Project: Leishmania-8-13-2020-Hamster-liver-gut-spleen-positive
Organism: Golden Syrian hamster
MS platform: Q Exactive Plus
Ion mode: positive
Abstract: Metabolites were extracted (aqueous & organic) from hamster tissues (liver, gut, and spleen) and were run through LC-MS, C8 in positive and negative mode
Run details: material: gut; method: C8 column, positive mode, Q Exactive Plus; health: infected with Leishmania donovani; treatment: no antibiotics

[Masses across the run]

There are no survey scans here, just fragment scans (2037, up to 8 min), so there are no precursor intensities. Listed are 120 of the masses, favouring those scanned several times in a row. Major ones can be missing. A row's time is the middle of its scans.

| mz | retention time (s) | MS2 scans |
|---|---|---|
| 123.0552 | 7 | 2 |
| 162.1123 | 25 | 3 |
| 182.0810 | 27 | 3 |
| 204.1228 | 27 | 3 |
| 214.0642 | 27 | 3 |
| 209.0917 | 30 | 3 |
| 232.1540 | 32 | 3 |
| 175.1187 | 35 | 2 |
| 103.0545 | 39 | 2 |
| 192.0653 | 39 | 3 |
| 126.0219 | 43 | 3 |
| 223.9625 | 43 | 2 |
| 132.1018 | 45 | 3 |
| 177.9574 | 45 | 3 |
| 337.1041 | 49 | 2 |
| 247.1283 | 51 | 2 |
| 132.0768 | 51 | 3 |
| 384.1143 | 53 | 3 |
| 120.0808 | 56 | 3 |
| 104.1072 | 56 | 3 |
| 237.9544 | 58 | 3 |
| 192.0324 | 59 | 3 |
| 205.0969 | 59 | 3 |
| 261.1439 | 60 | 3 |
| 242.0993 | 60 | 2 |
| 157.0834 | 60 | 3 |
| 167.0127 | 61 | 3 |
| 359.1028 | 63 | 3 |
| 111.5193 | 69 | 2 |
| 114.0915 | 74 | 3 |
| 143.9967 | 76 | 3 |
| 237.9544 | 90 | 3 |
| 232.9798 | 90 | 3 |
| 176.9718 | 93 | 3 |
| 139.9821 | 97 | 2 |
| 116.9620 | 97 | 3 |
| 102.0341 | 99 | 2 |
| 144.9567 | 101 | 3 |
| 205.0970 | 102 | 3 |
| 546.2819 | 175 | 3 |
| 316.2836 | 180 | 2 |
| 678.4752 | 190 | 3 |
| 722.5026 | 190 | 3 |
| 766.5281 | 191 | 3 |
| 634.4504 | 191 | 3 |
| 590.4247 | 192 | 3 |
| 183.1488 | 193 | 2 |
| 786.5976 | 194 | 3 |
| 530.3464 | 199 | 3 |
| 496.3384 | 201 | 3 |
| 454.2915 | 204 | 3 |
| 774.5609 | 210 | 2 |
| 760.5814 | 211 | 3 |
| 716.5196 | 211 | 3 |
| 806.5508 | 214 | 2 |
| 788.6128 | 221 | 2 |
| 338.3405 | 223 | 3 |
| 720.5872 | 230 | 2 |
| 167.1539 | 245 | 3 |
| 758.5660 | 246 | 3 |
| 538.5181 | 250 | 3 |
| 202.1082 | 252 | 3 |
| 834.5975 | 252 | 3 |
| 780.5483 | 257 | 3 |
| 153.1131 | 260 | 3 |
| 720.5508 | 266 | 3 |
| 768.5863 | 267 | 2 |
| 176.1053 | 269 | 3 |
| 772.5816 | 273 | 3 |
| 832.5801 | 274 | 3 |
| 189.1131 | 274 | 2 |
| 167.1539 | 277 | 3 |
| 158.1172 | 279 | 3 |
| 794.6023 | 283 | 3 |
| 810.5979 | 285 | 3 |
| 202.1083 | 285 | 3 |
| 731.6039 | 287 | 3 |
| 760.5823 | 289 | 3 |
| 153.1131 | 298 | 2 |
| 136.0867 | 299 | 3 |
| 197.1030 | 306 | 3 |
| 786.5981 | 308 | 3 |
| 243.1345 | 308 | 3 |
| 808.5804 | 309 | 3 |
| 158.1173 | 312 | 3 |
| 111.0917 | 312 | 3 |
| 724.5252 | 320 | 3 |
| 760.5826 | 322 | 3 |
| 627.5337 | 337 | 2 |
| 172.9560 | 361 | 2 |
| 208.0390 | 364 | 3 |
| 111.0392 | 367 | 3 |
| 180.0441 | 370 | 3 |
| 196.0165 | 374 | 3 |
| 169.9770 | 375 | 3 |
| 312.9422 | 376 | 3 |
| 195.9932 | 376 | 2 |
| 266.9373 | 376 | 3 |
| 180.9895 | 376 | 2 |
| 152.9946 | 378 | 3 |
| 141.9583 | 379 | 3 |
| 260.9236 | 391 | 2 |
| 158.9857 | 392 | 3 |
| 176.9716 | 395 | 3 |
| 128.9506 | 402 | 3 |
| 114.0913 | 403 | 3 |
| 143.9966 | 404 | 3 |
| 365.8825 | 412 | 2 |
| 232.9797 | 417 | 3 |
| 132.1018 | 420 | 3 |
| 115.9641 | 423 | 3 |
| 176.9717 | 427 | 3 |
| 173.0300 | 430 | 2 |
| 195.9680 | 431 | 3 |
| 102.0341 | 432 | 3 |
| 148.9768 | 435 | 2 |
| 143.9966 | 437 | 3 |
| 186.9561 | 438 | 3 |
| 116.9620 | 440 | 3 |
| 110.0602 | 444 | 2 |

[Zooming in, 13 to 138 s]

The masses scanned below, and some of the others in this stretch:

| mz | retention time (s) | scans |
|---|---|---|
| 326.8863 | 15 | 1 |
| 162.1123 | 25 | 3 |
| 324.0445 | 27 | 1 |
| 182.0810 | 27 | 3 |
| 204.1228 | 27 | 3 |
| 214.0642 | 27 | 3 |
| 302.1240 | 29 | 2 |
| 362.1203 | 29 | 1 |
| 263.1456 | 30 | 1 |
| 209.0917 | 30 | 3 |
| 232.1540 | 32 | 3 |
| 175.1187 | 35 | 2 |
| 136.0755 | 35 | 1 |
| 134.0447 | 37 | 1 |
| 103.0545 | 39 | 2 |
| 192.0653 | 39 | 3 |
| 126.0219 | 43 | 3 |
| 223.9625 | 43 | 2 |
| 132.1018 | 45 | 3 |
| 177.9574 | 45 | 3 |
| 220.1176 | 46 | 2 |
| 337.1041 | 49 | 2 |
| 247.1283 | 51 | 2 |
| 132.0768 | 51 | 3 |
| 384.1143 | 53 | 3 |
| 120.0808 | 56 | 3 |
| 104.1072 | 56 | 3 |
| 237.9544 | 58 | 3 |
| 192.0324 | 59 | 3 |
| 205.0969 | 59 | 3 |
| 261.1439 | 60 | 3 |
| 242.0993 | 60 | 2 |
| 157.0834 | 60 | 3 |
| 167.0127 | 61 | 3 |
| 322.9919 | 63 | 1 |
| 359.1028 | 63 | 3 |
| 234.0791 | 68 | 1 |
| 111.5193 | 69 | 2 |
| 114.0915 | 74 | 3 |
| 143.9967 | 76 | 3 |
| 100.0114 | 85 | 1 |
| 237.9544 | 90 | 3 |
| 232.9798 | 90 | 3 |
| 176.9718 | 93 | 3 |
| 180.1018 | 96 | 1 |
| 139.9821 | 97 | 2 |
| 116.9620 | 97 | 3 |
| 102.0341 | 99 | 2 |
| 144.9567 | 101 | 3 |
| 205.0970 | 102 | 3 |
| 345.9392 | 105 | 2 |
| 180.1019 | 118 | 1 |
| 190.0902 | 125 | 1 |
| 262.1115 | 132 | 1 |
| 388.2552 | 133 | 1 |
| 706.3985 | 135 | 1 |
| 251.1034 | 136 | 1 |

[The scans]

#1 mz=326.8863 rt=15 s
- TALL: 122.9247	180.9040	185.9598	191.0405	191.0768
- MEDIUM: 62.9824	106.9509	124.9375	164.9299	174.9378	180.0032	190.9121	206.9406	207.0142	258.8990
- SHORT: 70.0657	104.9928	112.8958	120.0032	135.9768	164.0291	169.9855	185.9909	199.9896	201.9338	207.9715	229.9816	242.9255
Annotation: Likely inorganic or metal-containing ion. (p = 0.65)

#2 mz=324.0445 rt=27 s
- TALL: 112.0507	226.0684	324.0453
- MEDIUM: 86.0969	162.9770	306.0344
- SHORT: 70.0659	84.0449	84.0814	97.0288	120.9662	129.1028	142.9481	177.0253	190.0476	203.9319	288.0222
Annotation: Tentative composition C8H16NNaO9P+.

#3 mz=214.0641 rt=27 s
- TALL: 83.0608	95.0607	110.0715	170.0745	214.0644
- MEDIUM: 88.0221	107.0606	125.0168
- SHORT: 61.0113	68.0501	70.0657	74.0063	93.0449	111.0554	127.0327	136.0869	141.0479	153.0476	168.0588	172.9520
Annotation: C8H12N3O2S+; most likely C8H11N3O2S as [M+H]+. No structure assigned. (p = 0.97). Class: Carboxylic acids and derivatives.
Possible structures for C8H11N3O2S [M+H]+ (probability): 18% O=C(O)C1CSC(Cc2cnc[nH]2)N1 (in silico) | 4% O=C(O)C1(Cc2cnc[nH]2)NCCS1 | 78% not listed
Peak assignments: 83.0608 = C4H7N2+ | 88.0221 = C3H6NS+ | 95.0607 = C5H7N2+ | 107.0606 = C6H7N2+ | 110.0715 = C5H8N3+ | 125.0168 = C5H5N2S+ (loss of C3H7NO2) | 141.0479 = C6H9N2S+ (loss of C2H3NO2) | 170.0745 = C7H12N3S+ (loss of CO2) | 214.0644 = precursor

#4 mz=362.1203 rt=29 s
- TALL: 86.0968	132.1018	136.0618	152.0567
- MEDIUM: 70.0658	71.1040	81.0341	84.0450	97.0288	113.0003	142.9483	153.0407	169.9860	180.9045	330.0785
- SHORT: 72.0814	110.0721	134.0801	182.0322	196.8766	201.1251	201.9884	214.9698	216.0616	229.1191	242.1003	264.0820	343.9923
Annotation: Small ions: 97.0288 C5H5O2+, 86.0968 C5H12N+, 84.0450 C4H6NO+, 81.0341 C5H5O+, 70.0658 C4H8N+.

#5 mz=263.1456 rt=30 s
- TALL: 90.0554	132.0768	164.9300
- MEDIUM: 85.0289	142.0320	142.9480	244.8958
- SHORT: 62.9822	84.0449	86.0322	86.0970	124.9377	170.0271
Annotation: Ion formula C8H19N6O4+; adduct and structure open. (p = 0.96). Class: Carboxylic acids and derivatives.
Peak assignments: 85.0289 = C4H5O2+ | 90.0554 = C3H8NO2+ | 132.0768 = C4H10N3O2+

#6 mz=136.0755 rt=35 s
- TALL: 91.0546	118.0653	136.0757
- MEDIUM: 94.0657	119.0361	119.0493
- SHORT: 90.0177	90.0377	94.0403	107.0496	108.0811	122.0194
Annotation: Ion formula C8H10NO+; adduct and structure open. Possibly formed in the source. (p = 1.00).
Peak assignments: 91.0546 = C7H7+ (loss of CH3NO) | 94.0657 = C6H8N+ (loss of C2H2O) | 118.0653 = C8H8N+ (loss of H2O) | 119.0493 = C8H7O+ (loss of NH3) | 136.0757 = precursor

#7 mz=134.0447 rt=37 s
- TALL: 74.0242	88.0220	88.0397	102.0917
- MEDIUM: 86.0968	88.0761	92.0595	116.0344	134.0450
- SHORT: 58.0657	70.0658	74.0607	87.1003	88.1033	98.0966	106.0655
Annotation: Aspartic acid, NC(CC(=O)O)C(=O)O; C4H7NO4, [M+H]+. No standard was run. (p = 0.99). Class: Carboxylic acids and derivatives.
Possible structures for C4H7NO4 [M+H]+ (probability): 99% Aspartic acid, NC(CC(=O)O)C(=O)O | 1% not listed
Peak assignments: 74.0242 = C2H4NO2+ (loss of C2H4O2) | 88.0397 = C3H6NO2+ (loss of CH2O2) | 116.0344 = C4H6NO3+ (loss of H2O) | 134.0450 = precursor

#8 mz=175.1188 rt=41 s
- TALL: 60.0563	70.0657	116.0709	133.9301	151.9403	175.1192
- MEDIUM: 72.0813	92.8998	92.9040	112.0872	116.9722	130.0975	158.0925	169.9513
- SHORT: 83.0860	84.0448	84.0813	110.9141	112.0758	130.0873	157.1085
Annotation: Ion formula C6H15N4O2+; adduct and structure open. (p = 1.00). Class: Carboxylic acids and derivatives. Possibly formed in the source.
Peak assignments: 70.0657 = C4H8N+ | 72.0813 = C4H10N+ | 84.0813 = C5H10N+ (loss of CH5N3O2) | 112.0872 = C5H10N3+ (loss of CH5NO2) | 116.0709 = C5H10NO2+ (loss of CH5N3) | 130.0975 = C5H12N3O+ (loss of CH3NO) | 158.0925 = C6H12N3O2+ (loss of NH3) | 175.1192 = precursor

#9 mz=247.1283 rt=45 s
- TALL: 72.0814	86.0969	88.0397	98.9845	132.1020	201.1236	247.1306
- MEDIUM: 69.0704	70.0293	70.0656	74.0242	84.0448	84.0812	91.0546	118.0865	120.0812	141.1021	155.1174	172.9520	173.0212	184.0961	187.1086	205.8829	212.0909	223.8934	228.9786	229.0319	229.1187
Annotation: C10H19N2O5+; most likely C10H18N2O5 as [M+H]+. No structure assigned. (p = 0.93). Class: Carboxylic acids and derivatives. A better scan would help confirm this.
Possible structures for C10H18N2O5 [M+H]+ (probability): 22% Asp-Ile, CCC(C)C(NC(=O)C(N)CC(=O)O)C(=O)O | 11% aspartylleucine, CC(C)CC(NC(=O)C(N)CC(=O)O)C(=O)O | 67% not listed
Peak assignments: 69.0704 = C5H9+ | 70.0293 = C3H4NO+ | 70.0656 = C4H8N+ | 72.0814 = C4H10N+ | 74.0242 = C2H4NO2+ | 84.0448 = C4H6NO+ | 84.0812 = C5H10N+ | 86.0969 = C5H12N+ | 88.0397 = C3H6NO2+ | 91.0546 = C7H7+ | 118.0865 = C5H12NO2+ | 120.0812 = C8H10N+ | 132.1020 = C6H14NO2+ | 141.1021 = C7H13N2O+ | 155.1174 = C8H15N2O+ (loss of C2H4O4) | 187.1086 = C8H15N2O3+ (loss of C2H4O2) | 201.1236 = C9H17N2O3+ (loss of CH2O2) | 229.1187 = C10H17N2O4+ (loss of H2O) | 247.1306 = precursor

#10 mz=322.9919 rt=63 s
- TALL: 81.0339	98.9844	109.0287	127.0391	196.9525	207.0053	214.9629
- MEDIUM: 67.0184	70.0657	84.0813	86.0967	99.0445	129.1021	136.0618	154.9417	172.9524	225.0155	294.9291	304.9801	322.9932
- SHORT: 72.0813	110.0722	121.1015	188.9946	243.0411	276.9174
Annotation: Tentative composition C6H13O11P2+. Another ion of the same compound would help confirm this. (p = 0.82).
Peak assignments: 67.0184 = C4H3O+ | 81.0339 = C5H5O+ | 98.9844 = H4O4P+ | 99.0445 = C5H7O2+ | 109.0287 = C6H5O2+ | 127.0391 = C6H7O3+ | 225.0155 = C6H10O7P+ (loss of H3PO4) | 322.9932 = precursor

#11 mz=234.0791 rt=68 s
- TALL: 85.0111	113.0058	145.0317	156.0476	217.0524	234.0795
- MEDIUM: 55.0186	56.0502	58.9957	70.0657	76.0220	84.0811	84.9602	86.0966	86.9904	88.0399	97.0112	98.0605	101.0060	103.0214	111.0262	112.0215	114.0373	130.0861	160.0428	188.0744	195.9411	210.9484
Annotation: Ion formula C9H16NO4S+; adduct and structure open. (p = 0.98). Class: Carboxylic acids and derivatives.
Peak assignments: 55.0186 = C3H3O+ | 56.0502 = C3H6N+ | 58.9957 = C2H3S+ | 70.0657 = C4H8N+ | 76.0220 = C2H6NS+ | 84.0811 = C5H10N+ | 85.0111 = C4H5S+ | 86.0966 = C5H12N+ | 86.9904 = C3H3OS+ | 88.0399 = C3H6NO2+ | 97.0112 = C5H5S+ | 98.0605 = C5H8NO+ | 101.0060 = C4H5OS+ | 103.0214 = C4H7OS+ | 111.0262 = C6H7S+ | 112.0215 = C5H6NS+ | 113.0058 = C5H5OS+ | 114.0373 = C5H8NS+ | 130.0861 = C6H12NO2+ | 145.0317 = C6H9O2S+ (loss of C3H7NO2) | 156.0476 = C7H10NOS+ (loss of C2H6O3) | 160.0428 = C6H10NO2S+ (loss of C3H6O2) | 188.0744 = C8H14NO2S+ (loss of CH2O2) | 217.0524 = C9H13O4S+ (loss of NH3) | 234.0795 = precursor

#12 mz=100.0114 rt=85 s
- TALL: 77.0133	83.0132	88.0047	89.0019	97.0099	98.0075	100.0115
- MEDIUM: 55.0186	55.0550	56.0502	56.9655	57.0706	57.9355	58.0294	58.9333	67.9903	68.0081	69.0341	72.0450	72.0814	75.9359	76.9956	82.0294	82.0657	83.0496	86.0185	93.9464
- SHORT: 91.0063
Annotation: Not annotated.

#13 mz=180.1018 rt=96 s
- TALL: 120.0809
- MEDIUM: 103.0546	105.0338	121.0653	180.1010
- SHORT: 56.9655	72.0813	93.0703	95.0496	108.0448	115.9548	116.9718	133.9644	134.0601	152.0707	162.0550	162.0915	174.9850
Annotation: C10H14NO2+; most likely C10H13NO2 as [M+H]+. No structure assigned. (p = 0.97).
Possible structures for C10H13NO2 [M+H]+ (probability): 27% Methyl l-phenylalaninate, COC(=O)C(N)Cc1ccccc1 | 73% not listed
Peak assignments: 103.0546 = C8H7+ (loss of C2H7NO2) | 105.0338 = C7H5O+ (loss of C3H9NO) | 120.0809 = C8H10N+ (loss of C2H4O2) | 121.0653 = C8H9O+ (loss of C2H5NO) | 152.0707 = C8H10NO2+ (loss of C2H4) | 180.1010 = precursor

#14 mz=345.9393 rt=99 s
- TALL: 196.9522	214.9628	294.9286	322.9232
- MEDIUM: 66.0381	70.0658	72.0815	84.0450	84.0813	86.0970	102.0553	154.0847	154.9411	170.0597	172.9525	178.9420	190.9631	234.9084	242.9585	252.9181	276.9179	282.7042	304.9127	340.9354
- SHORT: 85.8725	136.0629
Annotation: Likely inorganic or metal-containing ion. (p = 0.80)

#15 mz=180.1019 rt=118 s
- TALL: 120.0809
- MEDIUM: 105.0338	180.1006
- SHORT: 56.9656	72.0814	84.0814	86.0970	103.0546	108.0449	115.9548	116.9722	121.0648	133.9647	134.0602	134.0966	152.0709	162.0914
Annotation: C10H14NO2+; most likely C10H13NO2 as [M+H]+. No structure assigned. (p = 0.97).
Possible structures for C10H13NO2 [M+H]+ (probability): 27% Methyl l-phenylalaninate, COC(=O)C(N)Cc1ccccc1 | 73% not listed
Peak assignments: 105.0338 = C7H5O+ (loss of C3H9NO) | 120.0809 = C8H10N+ (loss of C2H4O2) | 121.0648 = C8H9O+ (loss of C2H5NO) | 180.1006 = precursor

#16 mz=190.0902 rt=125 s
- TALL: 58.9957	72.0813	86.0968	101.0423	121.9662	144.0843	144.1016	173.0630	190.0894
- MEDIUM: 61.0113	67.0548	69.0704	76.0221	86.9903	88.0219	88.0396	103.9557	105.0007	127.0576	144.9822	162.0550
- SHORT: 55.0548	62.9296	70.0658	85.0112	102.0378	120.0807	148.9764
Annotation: C8H16NO2S+; most likely C8H15NO2S as [M+H]+. No structure assigned. (p = 0.95). Class: Carboxylic acids and derivatives.
Possible structures for C8H15NO2S [M+H]+ (probability): 35% 2-(2-methylpropyl)-1,3-thiazolidine-4-carboxylic acid, CC(C)CC1NC(C(=O)O)CS1 | 17% 2-butyl-1,3-thiazolidine-4-carboxylic acid, CCCCC1NC(C(=O)O)CS1 | 3% 2-butan-2-yl-1,3-thiazolidine-4-carboxylic acid, CCC(C)C1NC(C(=O)O)CS1 | 45% not listed
Peak assignments: 58.9957 = C2H3S+ | 61.0113 = C2H5S+ | 67.0548 = C5H7+ | 69.0704 = C5H9+ | 72.0813 = C4H10N+ | 76.0221 = C2H6NS+ | 85.0112 = C4H5S+ | 86.0968 = C5H12N+ | 86.9903 = C3H3OS+ | 88.0219 = C3H6NS+ | 88.0396 = C3H6NO2+ | 101.0423 = C5H9S+ (loss of C3H7NO2) | 105.0007 = C3H5O2S+ (loss of C5H11N) | 120.0807 = C8H10N+ | 127.0576 = C7H11S+ (loss of CH5NO2) | 144.0843 = C7H14NS+ (loss of CH2O2) | 144.1016 = C7H14NO2+ (loss of CH2S) | 173.0630 = C8H13O2S+ (loss of NH3) | 190.0894 = precursor

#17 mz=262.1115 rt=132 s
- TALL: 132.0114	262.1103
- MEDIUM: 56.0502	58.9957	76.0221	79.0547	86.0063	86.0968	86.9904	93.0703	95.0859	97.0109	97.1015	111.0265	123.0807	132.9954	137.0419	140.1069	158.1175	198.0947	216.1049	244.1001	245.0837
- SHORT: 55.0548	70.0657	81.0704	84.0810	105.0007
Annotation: C11H20NO4S+; most likely C11H19NO4S as [M+H]+. No structure assigned. (p = 0.91). Class: Carboxylic acids and derivatives.
Possible structures for C11H19NO4S [M+H]+ (probability): 18% O=C(O)CCCCCCC1NC(C(=O)O)CS1 (in silico) | 82% not listed
Peak assignments: 55.0548 = C4H7+ | 56.0502 = C3H6N+ | 58.9957 = C2H3S+ | 70.0657 = C4H8N+ | 76.0221 = C2H6NS+ | 79.0547 = C6H7+ | 81.0704 = C6H9+ | 84.0810 = C5H10N+ | 86.0063 = C3H4NS+ | 86.0968 = C5H12N+ | 86.9904 = C3H3OS+ | 93.0703 = C7H9+ | 95.0859 = C7H11+ | 97.0109 = C5H5S+ | 97.1015 = C7H13+ | 105.0007 = C3H5O2S+ | 111.0265 = C6H7S+ | 123.0807 = C8H11O+ | 132.0114 = C4H6NO2S+ | 132.9954 = C4H5O3S+ | 137.0419 = C8H9S+ | 140.1069 = C8H14NO+ | 158.1175 = C8H16NO2+ | 198.0947 = C10H16NOS+ (loss of CH2O2 + H2O) | 216.1049 = C10H18NO2S+ (loss of CH2O2) | 244.1001 = C11H18NO3S+ (loss of H2O) | 245.0837 = C11H17O4S+ (loss of NH3) | 262.1103 = precursor

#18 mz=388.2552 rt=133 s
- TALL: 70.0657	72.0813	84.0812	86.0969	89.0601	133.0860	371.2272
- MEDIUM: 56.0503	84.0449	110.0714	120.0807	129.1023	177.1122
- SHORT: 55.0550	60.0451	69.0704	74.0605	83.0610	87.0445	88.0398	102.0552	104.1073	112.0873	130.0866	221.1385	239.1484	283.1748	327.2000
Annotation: Ion formula C16H38NO9+; adduct and structure open. (p = 0.99). Class: Organooxygen compounds.
Peak assignments: 55.0550 = C4H7+ | 87.0445 = C4H7O2+ | 89.0601 = C4H9O2+ | 133.0860 = C6H13O3+ | 177.1122 = C8H17O4+ | 283.1748 = C12H27O7+ | 371.2272 = C16H35O9+ (loss of NH3)

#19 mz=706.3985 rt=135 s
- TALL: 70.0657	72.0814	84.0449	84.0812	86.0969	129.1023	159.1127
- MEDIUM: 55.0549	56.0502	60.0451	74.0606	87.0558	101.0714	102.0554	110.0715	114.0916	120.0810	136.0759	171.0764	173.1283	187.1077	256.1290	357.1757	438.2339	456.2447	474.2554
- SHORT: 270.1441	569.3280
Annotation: Small ions: 171.0764 C7H11N2O3+, 136.0759 C8H10NO+, 120.0810 C8H10N+, 114.0916 C6H12NO+, 110.0715 C5H8N3+, 102.0554 C4H8NO2+, 101.0714 C4H9N2O+, 87.0558 C3H7N2O+, 86.0969 C5H12N+, 84.0812 C5H10N+, 84.0449 C4H6NO+, 74.0606 C3H8NO+, 72.0814 C4H10N+, 70.0657 C4H8N+, 60.0451 C2H6NO+, 56.0502 C3H6N+, 55.0549 C4H7+.

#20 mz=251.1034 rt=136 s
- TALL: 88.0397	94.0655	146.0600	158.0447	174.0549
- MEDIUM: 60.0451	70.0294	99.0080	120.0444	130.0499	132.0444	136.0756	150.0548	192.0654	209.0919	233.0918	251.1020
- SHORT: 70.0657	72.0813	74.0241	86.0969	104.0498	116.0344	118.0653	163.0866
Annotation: Level 2: C12H14N2O4 | [M+H]+ | CC(=O)NC(CC(=O)c1ccccc1N)C(=O)O.
Peak assignments: 60.0451 = C2H6NO+ | 70.0294 = C3H4NO+ | 74.0241 = C2H4NO2+ | 88.0397 = C3H6NO2+ | 94.0655 = C6H8N+ | 99.0080 = C4H3O3+ | 104.0498 = C7H6N+ | 116.0344 = C4H6NO3+ | 120.0444 = C7H6NO+ | 130.0499 = C5H8NO3+ | 132.0444 = C8H6NO+ | 136.0756 = C8H10NO+ | 146.0600 = C9H8NO+ | 150.0548 = C8H8NO2+ | 158.0447 = C6H8NO4+ (loss of C6H7N) | 163.0866 = C9H11N2O+ (loss of C3H4O3) | 174.0549 = C10H8NO2+ (loss of C2H7NO2) | 192.0654 = C10H10NO3+ (loss of C2H5NO) | 209.0919 = C10H13N2O3+ (loss of C2H2O) | 233.0918 = C12H13N2O3+ (loss of H2O) | 251.1020 = precursor

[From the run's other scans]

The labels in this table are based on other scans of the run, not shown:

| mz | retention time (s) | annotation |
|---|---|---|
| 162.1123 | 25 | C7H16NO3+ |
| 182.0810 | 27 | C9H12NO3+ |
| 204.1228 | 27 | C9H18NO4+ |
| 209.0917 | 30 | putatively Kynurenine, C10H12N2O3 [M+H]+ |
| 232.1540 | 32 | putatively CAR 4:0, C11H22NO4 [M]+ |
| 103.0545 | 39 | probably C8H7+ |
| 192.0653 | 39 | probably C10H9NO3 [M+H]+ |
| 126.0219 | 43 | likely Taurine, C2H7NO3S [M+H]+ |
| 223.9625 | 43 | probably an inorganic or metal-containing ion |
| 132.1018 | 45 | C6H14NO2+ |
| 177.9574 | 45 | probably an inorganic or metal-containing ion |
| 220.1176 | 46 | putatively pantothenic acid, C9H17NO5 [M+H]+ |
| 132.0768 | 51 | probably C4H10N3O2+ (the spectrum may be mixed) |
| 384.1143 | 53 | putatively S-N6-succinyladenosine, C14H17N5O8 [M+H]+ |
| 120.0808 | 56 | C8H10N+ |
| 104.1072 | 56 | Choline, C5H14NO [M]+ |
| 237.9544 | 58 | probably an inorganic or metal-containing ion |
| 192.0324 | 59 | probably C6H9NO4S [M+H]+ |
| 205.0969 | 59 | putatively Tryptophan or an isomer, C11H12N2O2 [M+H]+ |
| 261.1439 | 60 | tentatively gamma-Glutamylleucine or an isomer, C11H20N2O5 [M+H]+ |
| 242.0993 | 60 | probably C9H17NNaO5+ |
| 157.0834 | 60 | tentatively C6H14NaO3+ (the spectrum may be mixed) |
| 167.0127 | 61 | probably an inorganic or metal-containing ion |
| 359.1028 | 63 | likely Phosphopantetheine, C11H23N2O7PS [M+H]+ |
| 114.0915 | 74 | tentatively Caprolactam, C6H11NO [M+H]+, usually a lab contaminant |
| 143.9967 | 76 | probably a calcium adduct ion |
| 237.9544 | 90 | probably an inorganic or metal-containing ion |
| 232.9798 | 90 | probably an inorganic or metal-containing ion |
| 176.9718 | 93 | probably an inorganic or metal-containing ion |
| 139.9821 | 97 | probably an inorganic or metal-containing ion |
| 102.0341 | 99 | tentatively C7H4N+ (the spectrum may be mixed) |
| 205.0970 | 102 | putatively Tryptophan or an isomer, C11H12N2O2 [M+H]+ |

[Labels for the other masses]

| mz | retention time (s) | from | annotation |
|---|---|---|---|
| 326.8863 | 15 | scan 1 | probably an inorganic or metal-containing ion |
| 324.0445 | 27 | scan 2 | tentatively C8H16NNaO9P+ |
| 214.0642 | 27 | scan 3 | probably C8H11N3O2S [M+H]+ |
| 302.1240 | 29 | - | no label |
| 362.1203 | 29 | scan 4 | no label |
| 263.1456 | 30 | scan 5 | C8H19N6O4+ |
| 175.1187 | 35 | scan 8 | C6H15N4O2+ |
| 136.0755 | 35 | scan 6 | C8H10NO+ |
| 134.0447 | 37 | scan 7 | Aspartic acid, C4H7NO4 [M+H]+ |
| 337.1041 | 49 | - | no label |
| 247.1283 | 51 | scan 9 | probably C10H18N2O5 [M+H]+ |
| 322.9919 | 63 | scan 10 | tentatively C6H13O11P2+ |
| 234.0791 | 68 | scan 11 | C9H16NO4S+ |
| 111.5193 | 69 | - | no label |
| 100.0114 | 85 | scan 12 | no label |
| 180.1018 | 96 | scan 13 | probably C10H13NO2 [M+H]+ |
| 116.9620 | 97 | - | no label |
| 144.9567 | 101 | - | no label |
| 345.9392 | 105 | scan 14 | probably an inorganic or metal-containing ion |
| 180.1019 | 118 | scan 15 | probably C10H13NO2 [M+H]+ |
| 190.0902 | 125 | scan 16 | probably C8H15NO2S [M+H]+ |
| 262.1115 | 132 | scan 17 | probably C11H19NO4S [M+H]+ |
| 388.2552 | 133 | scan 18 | C16H38NO9+ |
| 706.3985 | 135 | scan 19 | no label |
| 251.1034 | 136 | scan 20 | putatively CC(=O)NC(CC(=O)c1ccccc1N)C(=O)O, C12H14N2O4 [M+H]+ |